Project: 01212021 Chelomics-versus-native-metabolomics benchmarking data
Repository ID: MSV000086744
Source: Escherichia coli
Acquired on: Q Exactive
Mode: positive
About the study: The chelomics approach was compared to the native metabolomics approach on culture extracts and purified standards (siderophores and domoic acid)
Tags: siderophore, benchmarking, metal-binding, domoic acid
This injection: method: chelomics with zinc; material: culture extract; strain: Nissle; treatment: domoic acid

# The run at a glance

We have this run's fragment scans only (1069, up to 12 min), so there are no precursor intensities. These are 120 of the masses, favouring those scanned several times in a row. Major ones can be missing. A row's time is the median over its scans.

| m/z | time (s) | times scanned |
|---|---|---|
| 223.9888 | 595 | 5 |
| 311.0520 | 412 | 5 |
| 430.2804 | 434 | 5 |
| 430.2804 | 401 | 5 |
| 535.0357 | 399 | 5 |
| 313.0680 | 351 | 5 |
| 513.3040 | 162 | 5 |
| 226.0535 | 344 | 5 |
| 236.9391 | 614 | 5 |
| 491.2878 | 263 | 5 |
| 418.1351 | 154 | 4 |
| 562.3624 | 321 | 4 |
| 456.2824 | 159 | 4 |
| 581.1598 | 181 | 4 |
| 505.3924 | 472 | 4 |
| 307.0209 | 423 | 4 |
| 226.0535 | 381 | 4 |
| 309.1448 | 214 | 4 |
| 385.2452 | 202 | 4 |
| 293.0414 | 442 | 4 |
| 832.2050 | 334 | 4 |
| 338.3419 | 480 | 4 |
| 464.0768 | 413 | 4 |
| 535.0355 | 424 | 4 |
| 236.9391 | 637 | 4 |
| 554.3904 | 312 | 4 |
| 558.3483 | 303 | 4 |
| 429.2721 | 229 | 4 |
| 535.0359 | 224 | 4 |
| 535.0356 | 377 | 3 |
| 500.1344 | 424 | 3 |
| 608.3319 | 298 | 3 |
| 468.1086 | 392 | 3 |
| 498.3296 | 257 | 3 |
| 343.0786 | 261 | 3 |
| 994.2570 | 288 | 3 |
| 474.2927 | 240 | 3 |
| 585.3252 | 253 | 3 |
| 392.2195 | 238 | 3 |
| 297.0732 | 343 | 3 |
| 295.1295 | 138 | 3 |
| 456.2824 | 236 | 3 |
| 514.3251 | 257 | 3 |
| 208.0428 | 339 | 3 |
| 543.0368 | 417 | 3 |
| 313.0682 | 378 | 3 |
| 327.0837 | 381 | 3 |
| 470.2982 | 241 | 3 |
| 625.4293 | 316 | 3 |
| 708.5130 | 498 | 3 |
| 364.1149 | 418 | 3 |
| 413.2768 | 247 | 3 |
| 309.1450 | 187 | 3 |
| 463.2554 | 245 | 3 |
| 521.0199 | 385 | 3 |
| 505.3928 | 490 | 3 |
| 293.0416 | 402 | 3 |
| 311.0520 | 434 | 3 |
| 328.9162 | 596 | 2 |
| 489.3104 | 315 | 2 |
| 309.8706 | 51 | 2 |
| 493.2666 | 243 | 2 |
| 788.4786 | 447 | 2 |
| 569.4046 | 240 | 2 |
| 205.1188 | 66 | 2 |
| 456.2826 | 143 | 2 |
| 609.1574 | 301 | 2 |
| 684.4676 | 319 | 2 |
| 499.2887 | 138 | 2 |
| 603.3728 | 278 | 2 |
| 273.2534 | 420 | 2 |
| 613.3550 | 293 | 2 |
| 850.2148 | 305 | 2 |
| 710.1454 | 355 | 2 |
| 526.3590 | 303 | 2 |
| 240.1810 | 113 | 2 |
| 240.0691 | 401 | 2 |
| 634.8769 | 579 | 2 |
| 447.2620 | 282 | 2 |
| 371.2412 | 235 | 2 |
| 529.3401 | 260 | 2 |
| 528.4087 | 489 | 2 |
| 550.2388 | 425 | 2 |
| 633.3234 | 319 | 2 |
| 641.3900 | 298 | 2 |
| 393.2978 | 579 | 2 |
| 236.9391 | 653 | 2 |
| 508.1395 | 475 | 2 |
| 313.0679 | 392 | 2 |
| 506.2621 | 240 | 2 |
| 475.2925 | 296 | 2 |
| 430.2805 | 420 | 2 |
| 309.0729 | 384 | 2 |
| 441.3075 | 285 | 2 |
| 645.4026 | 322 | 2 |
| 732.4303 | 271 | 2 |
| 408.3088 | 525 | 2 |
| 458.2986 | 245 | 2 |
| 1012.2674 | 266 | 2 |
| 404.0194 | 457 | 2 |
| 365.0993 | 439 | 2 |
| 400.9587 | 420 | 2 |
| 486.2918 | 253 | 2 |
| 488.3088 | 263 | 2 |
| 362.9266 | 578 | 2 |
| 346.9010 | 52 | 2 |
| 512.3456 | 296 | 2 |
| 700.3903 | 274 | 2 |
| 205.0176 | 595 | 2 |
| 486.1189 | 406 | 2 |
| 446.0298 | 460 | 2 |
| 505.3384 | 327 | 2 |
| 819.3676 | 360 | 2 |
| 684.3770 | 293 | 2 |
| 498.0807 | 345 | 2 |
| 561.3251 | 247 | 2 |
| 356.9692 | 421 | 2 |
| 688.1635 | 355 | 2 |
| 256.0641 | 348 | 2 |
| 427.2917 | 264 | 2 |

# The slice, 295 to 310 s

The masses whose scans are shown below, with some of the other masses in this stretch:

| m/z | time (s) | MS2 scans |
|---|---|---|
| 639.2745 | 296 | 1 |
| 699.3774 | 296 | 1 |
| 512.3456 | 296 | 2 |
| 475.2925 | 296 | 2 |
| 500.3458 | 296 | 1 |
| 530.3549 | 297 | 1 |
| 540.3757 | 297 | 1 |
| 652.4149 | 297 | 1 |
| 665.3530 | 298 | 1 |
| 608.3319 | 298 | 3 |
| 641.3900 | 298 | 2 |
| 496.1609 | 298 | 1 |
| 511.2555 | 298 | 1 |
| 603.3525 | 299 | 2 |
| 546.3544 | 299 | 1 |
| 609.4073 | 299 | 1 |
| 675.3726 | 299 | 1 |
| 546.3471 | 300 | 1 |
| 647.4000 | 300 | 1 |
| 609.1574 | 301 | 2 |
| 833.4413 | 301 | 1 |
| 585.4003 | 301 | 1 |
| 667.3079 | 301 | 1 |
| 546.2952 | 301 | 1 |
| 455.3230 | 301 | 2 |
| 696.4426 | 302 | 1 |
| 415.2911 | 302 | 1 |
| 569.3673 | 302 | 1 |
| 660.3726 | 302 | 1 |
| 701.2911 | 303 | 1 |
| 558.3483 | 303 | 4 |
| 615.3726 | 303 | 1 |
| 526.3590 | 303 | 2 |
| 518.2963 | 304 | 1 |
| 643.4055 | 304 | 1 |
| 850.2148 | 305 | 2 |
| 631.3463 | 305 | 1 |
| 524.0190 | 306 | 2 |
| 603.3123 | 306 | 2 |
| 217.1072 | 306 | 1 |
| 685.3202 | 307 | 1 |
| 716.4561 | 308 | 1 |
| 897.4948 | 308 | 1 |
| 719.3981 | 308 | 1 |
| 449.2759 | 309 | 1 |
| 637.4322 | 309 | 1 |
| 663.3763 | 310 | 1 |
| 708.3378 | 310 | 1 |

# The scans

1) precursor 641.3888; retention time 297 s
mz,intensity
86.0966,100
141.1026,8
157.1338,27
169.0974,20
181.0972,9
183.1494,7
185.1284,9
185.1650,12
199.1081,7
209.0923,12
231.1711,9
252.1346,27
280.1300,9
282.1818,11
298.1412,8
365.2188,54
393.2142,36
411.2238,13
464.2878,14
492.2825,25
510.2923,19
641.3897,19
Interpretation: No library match. Tentative formulas, best first: C30H53N6O9+ 0.32. Low-mass fragments fit 157.1338 C8H17N2O+, 141.1026 C7H13N2O+, 86.0966 C5H12N+.

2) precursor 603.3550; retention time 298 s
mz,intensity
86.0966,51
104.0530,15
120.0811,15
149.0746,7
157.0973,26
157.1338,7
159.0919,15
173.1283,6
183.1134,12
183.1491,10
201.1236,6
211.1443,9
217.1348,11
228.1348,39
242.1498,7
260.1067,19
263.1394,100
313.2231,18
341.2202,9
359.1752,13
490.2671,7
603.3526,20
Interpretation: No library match. Tentative formulas, best first: C27H51N6O7S+ 0.21; C35H47N4O5+ 0.14. Low-mass fragments fit 159.0919 C10H11N2+, 157.1338 C8H17N2O+, 120.0811 C8H10N+, 86.0966 C5H12N+.

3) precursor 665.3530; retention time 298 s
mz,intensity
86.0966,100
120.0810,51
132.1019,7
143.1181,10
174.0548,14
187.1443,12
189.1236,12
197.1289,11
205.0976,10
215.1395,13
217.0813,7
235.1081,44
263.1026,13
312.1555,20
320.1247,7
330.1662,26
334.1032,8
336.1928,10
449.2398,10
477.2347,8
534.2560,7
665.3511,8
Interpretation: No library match. Formula: undetermined. Low-mass fragments fit 143.1181 C7H15N2O+, 120.0810 C8H10N+, 86.0966 C5H12N+.

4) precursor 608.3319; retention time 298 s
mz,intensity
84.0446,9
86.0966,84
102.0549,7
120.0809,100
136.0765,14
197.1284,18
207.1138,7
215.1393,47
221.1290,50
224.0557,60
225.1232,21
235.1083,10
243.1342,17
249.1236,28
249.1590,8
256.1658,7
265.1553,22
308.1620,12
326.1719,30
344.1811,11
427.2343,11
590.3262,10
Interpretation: Likely formula C29H45N5O9 ([M+H]+, ion C29H46N5O9+). A better scan would help confirm this. Confidence 0.85.

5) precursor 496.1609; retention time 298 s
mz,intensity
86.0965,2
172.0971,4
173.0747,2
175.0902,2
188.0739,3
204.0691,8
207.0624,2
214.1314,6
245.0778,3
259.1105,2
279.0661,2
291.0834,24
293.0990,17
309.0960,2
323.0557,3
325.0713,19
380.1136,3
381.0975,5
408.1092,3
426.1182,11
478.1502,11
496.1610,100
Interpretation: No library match. Formula: undetermined. Neutral losses: H2O to 478.1502. Low-mass fragments fit 172.0971 C8H14NO3+, 86.0965 C5H12N+.

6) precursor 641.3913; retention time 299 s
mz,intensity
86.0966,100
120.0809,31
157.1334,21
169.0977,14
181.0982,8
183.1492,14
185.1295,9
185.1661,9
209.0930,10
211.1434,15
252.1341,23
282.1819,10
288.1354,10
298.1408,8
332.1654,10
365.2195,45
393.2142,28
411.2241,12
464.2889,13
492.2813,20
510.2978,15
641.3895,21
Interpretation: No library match. Formula: undetermined. Low-mass fragments fit 120.0809 C8H10N+, 86.0966 C5H12N+.

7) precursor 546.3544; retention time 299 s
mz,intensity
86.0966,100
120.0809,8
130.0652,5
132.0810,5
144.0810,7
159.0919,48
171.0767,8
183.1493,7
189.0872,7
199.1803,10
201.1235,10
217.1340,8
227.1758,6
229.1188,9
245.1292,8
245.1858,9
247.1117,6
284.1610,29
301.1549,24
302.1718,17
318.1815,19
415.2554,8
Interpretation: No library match. Tentative formulas, best first: C30H48N3O6+ 0.32. Low-mass fragments fit 171.0767 C7H11N2O3+, 159.0919 C10H11N2+, 144.0810 C10H10N+, 120.0809 C8H10N+, 86.0966 C5H12N+.

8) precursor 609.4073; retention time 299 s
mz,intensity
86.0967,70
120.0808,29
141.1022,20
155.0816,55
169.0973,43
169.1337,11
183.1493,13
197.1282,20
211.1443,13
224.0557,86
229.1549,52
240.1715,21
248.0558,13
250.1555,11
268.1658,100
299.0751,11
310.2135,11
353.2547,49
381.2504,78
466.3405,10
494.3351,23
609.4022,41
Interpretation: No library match. Formula: undetermined. Low-mass fragments fit 120.0808 C8H10N+, 86.0967 C5H12N+.

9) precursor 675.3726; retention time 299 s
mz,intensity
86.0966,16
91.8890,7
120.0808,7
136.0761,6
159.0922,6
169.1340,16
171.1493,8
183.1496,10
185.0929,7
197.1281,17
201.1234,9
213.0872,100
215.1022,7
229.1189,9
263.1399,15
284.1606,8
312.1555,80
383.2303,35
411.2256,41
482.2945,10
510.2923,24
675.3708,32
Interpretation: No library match. Formula: undetermined. Low-mass fragments fit 169.1340 C9H17N2O+, 159.0922 C10H11N2+, 136.0761 C8H10NO+, 120.0808 C8H10N+, 86.0966 C5H12N+.

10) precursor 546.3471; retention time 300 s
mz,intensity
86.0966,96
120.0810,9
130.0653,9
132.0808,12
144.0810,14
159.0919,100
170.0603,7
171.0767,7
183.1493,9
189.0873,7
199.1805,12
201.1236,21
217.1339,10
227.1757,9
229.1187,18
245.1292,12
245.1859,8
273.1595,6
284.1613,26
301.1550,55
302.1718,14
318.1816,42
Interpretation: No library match. Formula: undetermined. Low-mass fragments fit 159.0919 C10H11N2+, 144.0810 C10H10N+, 132.0808 C9H10N+, 120.0810 C8H10N+, 86.0966 C5H12N+.

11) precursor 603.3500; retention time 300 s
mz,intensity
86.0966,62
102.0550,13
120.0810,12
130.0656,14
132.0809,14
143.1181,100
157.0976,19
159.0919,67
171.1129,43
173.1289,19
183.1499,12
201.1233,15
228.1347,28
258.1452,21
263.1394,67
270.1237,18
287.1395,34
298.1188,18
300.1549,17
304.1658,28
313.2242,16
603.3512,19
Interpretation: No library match. Formula: undetermined. Low-mass fragments fit 159.0919 C10H11N2+, 157.0976 C7H13N2O2+, 143.1181 C7H15N2O+, 130.0656 C9H8N+, 86.0966 C5H12N+.

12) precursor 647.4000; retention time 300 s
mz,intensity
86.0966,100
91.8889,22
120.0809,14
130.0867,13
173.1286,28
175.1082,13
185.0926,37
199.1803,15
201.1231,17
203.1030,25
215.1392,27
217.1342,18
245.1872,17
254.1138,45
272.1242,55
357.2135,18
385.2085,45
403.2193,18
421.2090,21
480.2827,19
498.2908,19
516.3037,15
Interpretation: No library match. Formula: undetermined. Low-mass fragments fit 130.0867 C6H12NO2+, 120.0809 C8H10N+, 86.0966 C5H12N+.

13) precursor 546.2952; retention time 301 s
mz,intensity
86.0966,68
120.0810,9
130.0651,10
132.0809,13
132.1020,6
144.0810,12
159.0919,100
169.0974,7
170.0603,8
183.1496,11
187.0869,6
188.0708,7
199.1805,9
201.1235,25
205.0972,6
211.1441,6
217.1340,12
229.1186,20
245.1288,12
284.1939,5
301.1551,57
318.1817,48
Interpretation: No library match. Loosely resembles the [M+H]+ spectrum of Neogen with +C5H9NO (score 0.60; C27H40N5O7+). Formula: undetermined. Low-mass fragments fit 159.0919 C10H11N2+, 144.0810 C10H10N+, 132.0809 C9H10N+, 130.0651 C9H8N+, 86.0966 C5H12N+.

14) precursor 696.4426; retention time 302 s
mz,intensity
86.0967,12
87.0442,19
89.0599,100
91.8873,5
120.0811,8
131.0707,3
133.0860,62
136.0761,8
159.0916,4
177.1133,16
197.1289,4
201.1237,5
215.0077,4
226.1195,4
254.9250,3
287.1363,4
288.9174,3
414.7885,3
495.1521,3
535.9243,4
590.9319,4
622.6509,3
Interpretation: Assigned ions: 177.1133 C8H17O4+, 133.0860 C6H13O3+, 89.0599 C4H9O2+, 87.0442 C4H7O2+. Likely HO-PEG15-OH, OCCOCCOCCOCCOCCOCCOCCOCCOCCOCCOCCOCCOCCOCCOCCO (C30H62O16, [M+NH4]+). Confidence 0.86. Likely class: Organooxygen compounds.
Possible structures for C30H62O16 [M+NH4]+ (probability):
  HO-PEG15-OH, OCCOCCOCCOCCOCCOCCOCCOCCOCCOCCOCCOCCOCCOCCOCCO 86%
  something else 14%

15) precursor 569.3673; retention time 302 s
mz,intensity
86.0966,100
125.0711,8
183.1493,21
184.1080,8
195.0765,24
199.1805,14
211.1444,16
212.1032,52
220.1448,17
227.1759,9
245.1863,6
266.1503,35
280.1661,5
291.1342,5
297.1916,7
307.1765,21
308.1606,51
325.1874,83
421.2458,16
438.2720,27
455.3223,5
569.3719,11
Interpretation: Peaks explained: 325.1874 C15H25N4O4+, 212.1032 C9H14N3O3+, 86.0966 C5H12N+. Likely formula C27H48N6O7 ([M+H]+, ion C27H49N6O7+). Confidence 0.98.

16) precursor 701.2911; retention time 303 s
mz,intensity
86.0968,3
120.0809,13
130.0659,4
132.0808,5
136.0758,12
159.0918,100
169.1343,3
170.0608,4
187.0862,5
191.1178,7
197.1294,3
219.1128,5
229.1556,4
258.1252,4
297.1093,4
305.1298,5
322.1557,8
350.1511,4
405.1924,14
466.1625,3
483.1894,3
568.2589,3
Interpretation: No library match. Formula: undetermined. Low-mass fragments fit 159.0918 C10H11N2+, 120.0809 C8H10N+.

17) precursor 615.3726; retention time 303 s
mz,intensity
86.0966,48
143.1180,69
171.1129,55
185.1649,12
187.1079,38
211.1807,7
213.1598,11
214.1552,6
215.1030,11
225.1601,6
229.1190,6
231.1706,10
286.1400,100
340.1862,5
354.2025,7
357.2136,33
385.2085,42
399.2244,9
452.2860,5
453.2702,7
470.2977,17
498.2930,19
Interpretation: Likely formula C28H50N6O9 ([M+H]+, ion C28H51N6O9+). Confidence 0.94.

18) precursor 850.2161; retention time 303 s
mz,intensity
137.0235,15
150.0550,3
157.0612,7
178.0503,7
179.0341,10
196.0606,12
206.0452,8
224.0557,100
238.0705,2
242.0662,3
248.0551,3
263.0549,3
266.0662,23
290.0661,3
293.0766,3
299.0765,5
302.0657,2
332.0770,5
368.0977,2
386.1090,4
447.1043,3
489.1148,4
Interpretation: Assigned product ions: 266.0662 C12H12NO6+, 224.0557 C10H10NO5+, 206.0452 C10H8NO4+, 196.0606 C9H10NO4+, 179.0341 C9H7O4+, 137.0235 C7H5O3+. [M+H]+ of C36H39N3O21; a weak lead is O=C(NC(COC(=O)C(COC(=O)C(CO)NC(=O)c1cccc(O)c1O)NC(=O)c1cccc(O)c1O)C(=O)O)c1cc(C2OC(CO)C(O)C(O)C2O)cc(O)c1O or something close to it. Confidence 0.52.
Possible structures for C36H39N3O21 [M+H]+ (probability):
  O=C(NC(COC(=O)C(COC(=O)C(CO)NC(=O)c1cccc(O)c1O)NC(=O)c1cccc(O)c1O)C(=O)O)c1cc(C2OC(CO)C(O)C(O)C2O)cc(O)c1O 18%
  something else 82%

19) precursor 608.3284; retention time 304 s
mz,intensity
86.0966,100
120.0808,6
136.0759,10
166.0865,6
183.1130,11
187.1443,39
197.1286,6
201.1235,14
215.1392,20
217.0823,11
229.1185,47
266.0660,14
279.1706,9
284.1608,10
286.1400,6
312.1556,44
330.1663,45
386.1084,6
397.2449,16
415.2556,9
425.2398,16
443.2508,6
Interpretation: Assigned ions: 229.1185 C10H17N2O4+, 86.0966 C5H12N+. Likely formula C29H45N5O9 ([M+H]+, ion C29H46N5O9+). Confidence 0.94.

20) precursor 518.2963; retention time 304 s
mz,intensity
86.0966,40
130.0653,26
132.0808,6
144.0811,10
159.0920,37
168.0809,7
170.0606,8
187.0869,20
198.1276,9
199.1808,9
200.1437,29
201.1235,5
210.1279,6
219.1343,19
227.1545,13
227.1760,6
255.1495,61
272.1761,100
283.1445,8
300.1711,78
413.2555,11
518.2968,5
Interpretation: Peaks explained: 300.1711 C17H22N3O2+, 272.1761 C16H22N3O+, 255.1495 C16H19N2O+, 86.0966 C5H12N+. Likely formula C26H39N5O6 ([M+H]+, ion C26H40N5O6+). Confidence 0.90.

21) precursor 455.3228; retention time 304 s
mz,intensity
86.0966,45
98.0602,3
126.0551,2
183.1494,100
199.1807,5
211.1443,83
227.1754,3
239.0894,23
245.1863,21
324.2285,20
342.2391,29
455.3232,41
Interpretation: Assigned product ions: 342.2391 C17H32N3O4+, 324.2285 C17H30N3O3+, 245.1863 C12H25N2O3+, 211.1443 C11H19N2O2+, 183.1494 C10H19N2O+, 86.0966 C5H12N+. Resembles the [M+H]+ spectrum of diprotin A (CCC(C)C(N)C(=O)N1CCCC1C(=O)NC(C(=O)O)C(C)CC, m/z 342.2387); the precursor differs by +C6H11NO. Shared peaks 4, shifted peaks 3. Formula C23H42N4O5, [M+H]+. Treat the relationship as a lead only.

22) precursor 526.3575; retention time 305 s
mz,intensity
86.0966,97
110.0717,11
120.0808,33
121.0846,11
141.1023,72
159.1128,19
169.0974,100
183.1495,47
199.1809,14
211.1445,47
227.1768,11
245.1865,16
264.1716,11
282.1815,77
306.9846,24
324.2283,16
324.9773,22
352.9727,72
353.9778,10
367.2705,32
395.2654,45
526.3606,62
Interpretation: Likely formula C26H47N5O6 ([M+H]+, ion C26H48N5O6+). Confidence 0.96. Likely class: Polypeptides.
Possible structures for C26H47N5O6 [M+H]+ (probability):
  CC(C)CC(N)C(=O)N1CCCC1C(=O)NC(C)C(=O)NC(CC(C)C)C(=O)NC(CC(C)C)C(=O)O 12%
  something else 88%

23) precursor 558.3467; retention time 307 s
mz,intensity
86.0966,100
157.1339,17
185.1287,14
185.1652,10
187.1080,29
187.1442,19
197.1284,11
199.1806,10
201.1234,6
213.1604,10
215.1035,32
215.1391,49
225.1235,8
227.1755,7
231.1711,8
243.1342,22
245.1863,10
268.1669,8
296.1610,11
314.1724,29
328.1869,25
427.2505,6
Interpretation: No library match. Formula: undetermined. Low-mass fragments fit 157.1339 C8H17N2O+, 86.0966 C5H12N+.

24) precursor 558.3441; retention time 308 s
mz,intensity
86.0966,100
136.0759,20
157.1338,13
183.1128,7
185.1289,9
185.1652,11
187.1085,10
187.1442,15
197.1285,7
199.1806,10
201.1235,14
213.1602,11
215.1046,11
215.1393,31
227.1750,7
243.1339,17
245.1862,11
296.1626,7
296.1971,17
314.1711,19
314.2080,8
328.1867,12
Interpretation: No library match. Formula: undetermined. Low-mass fragments fit 157.1338 C8H17N2O+, 136.0759 C8H10NO+, 86.0966 C5H12N+.

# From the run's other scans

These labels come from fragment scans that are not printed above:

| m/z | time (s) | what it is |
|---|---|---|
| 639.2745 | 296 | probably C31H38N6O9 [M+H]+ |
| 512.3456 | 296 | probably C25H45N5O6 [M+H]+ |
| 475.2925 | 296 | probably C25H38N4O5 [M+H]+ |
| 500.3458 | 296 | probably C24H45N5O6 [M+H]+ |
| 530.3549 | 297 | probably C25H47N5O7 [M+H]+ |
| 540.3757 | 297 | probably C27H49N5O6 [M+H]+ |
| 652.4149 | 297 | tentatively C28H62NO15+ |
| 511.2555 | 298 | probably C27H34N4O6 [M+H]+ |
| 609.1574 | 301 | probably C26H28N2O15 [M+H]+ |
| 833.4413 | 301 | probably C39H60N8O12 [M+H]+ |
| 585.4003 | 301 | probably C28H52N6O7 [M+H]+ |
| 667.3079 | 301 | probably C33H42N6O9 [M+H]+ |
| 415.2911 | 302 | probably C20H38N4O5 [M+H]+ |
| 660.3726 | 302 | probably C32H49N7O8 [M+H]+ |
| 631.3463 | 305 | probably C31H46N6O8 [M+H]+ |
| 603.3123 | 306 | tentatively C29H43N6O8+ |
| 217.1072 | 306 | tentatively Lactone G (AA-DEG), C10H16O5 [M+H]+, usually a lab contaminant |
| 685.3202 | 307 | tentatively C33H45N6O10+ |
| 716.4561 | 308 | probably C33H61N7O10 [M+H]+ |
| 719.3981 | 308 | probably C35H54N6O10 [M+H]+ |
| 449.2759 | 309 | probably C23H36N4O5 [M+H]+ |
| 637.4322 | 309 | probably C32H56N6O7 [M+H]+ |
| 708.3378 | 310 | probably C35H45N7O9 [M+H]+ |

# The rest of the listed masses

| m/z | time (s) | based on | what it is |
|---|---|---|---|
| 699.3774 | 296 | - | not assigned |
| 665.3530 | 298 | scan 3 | not assigned |
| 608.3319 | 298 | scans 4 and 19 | probably C29H45N5O9 [M+H]+ |
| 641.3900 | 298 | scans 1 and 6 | not assigned |
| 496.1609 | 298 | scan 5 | not assigned |
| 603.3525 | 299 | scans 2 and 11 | not assigned |
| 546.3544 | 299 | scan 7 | not assigned |
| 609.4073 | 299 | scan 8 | not assigned |
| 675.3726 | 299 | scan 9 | not assigned |
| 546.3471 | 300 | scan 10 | not assigned |
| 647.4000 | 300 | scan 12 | not assigned |
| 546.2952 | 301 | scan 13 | not assigned |
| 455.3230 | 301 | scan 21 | probably C23H42N4O5 [M+H]+ |
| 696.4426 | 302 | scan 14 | likely HO-PEG15-OH, C30H62O16 [M+NH4]+, usually a lab contaminant |
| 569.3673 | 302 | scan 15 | probably C27H48N6O7 [M+H]+ |
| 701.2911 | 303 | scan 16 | not assigned |
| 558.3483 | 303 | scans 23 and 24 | not assigned |
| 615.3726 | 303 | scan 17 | probably C28H50N6O9 [M+H]+ |
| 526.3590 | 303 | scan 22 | probably C26H47N5O6 [M+H]+ |
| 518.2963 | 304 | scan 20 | probably C26H39N5O6 [M+H]+ |
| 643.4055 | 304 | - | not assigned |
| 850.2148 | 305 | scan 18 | tentatively O=C(NC(COC(=O)C(COC(=O)C(CO)NC(=O)c1cccc(O)c1O)NC(=O)c1cccc(O)c1O)C(=O)O)c1cc(C2OC(CO)C(O)C(O)C2O)cc(O)c1O or an isomer, C36H39N3O21 [M+H]+ |
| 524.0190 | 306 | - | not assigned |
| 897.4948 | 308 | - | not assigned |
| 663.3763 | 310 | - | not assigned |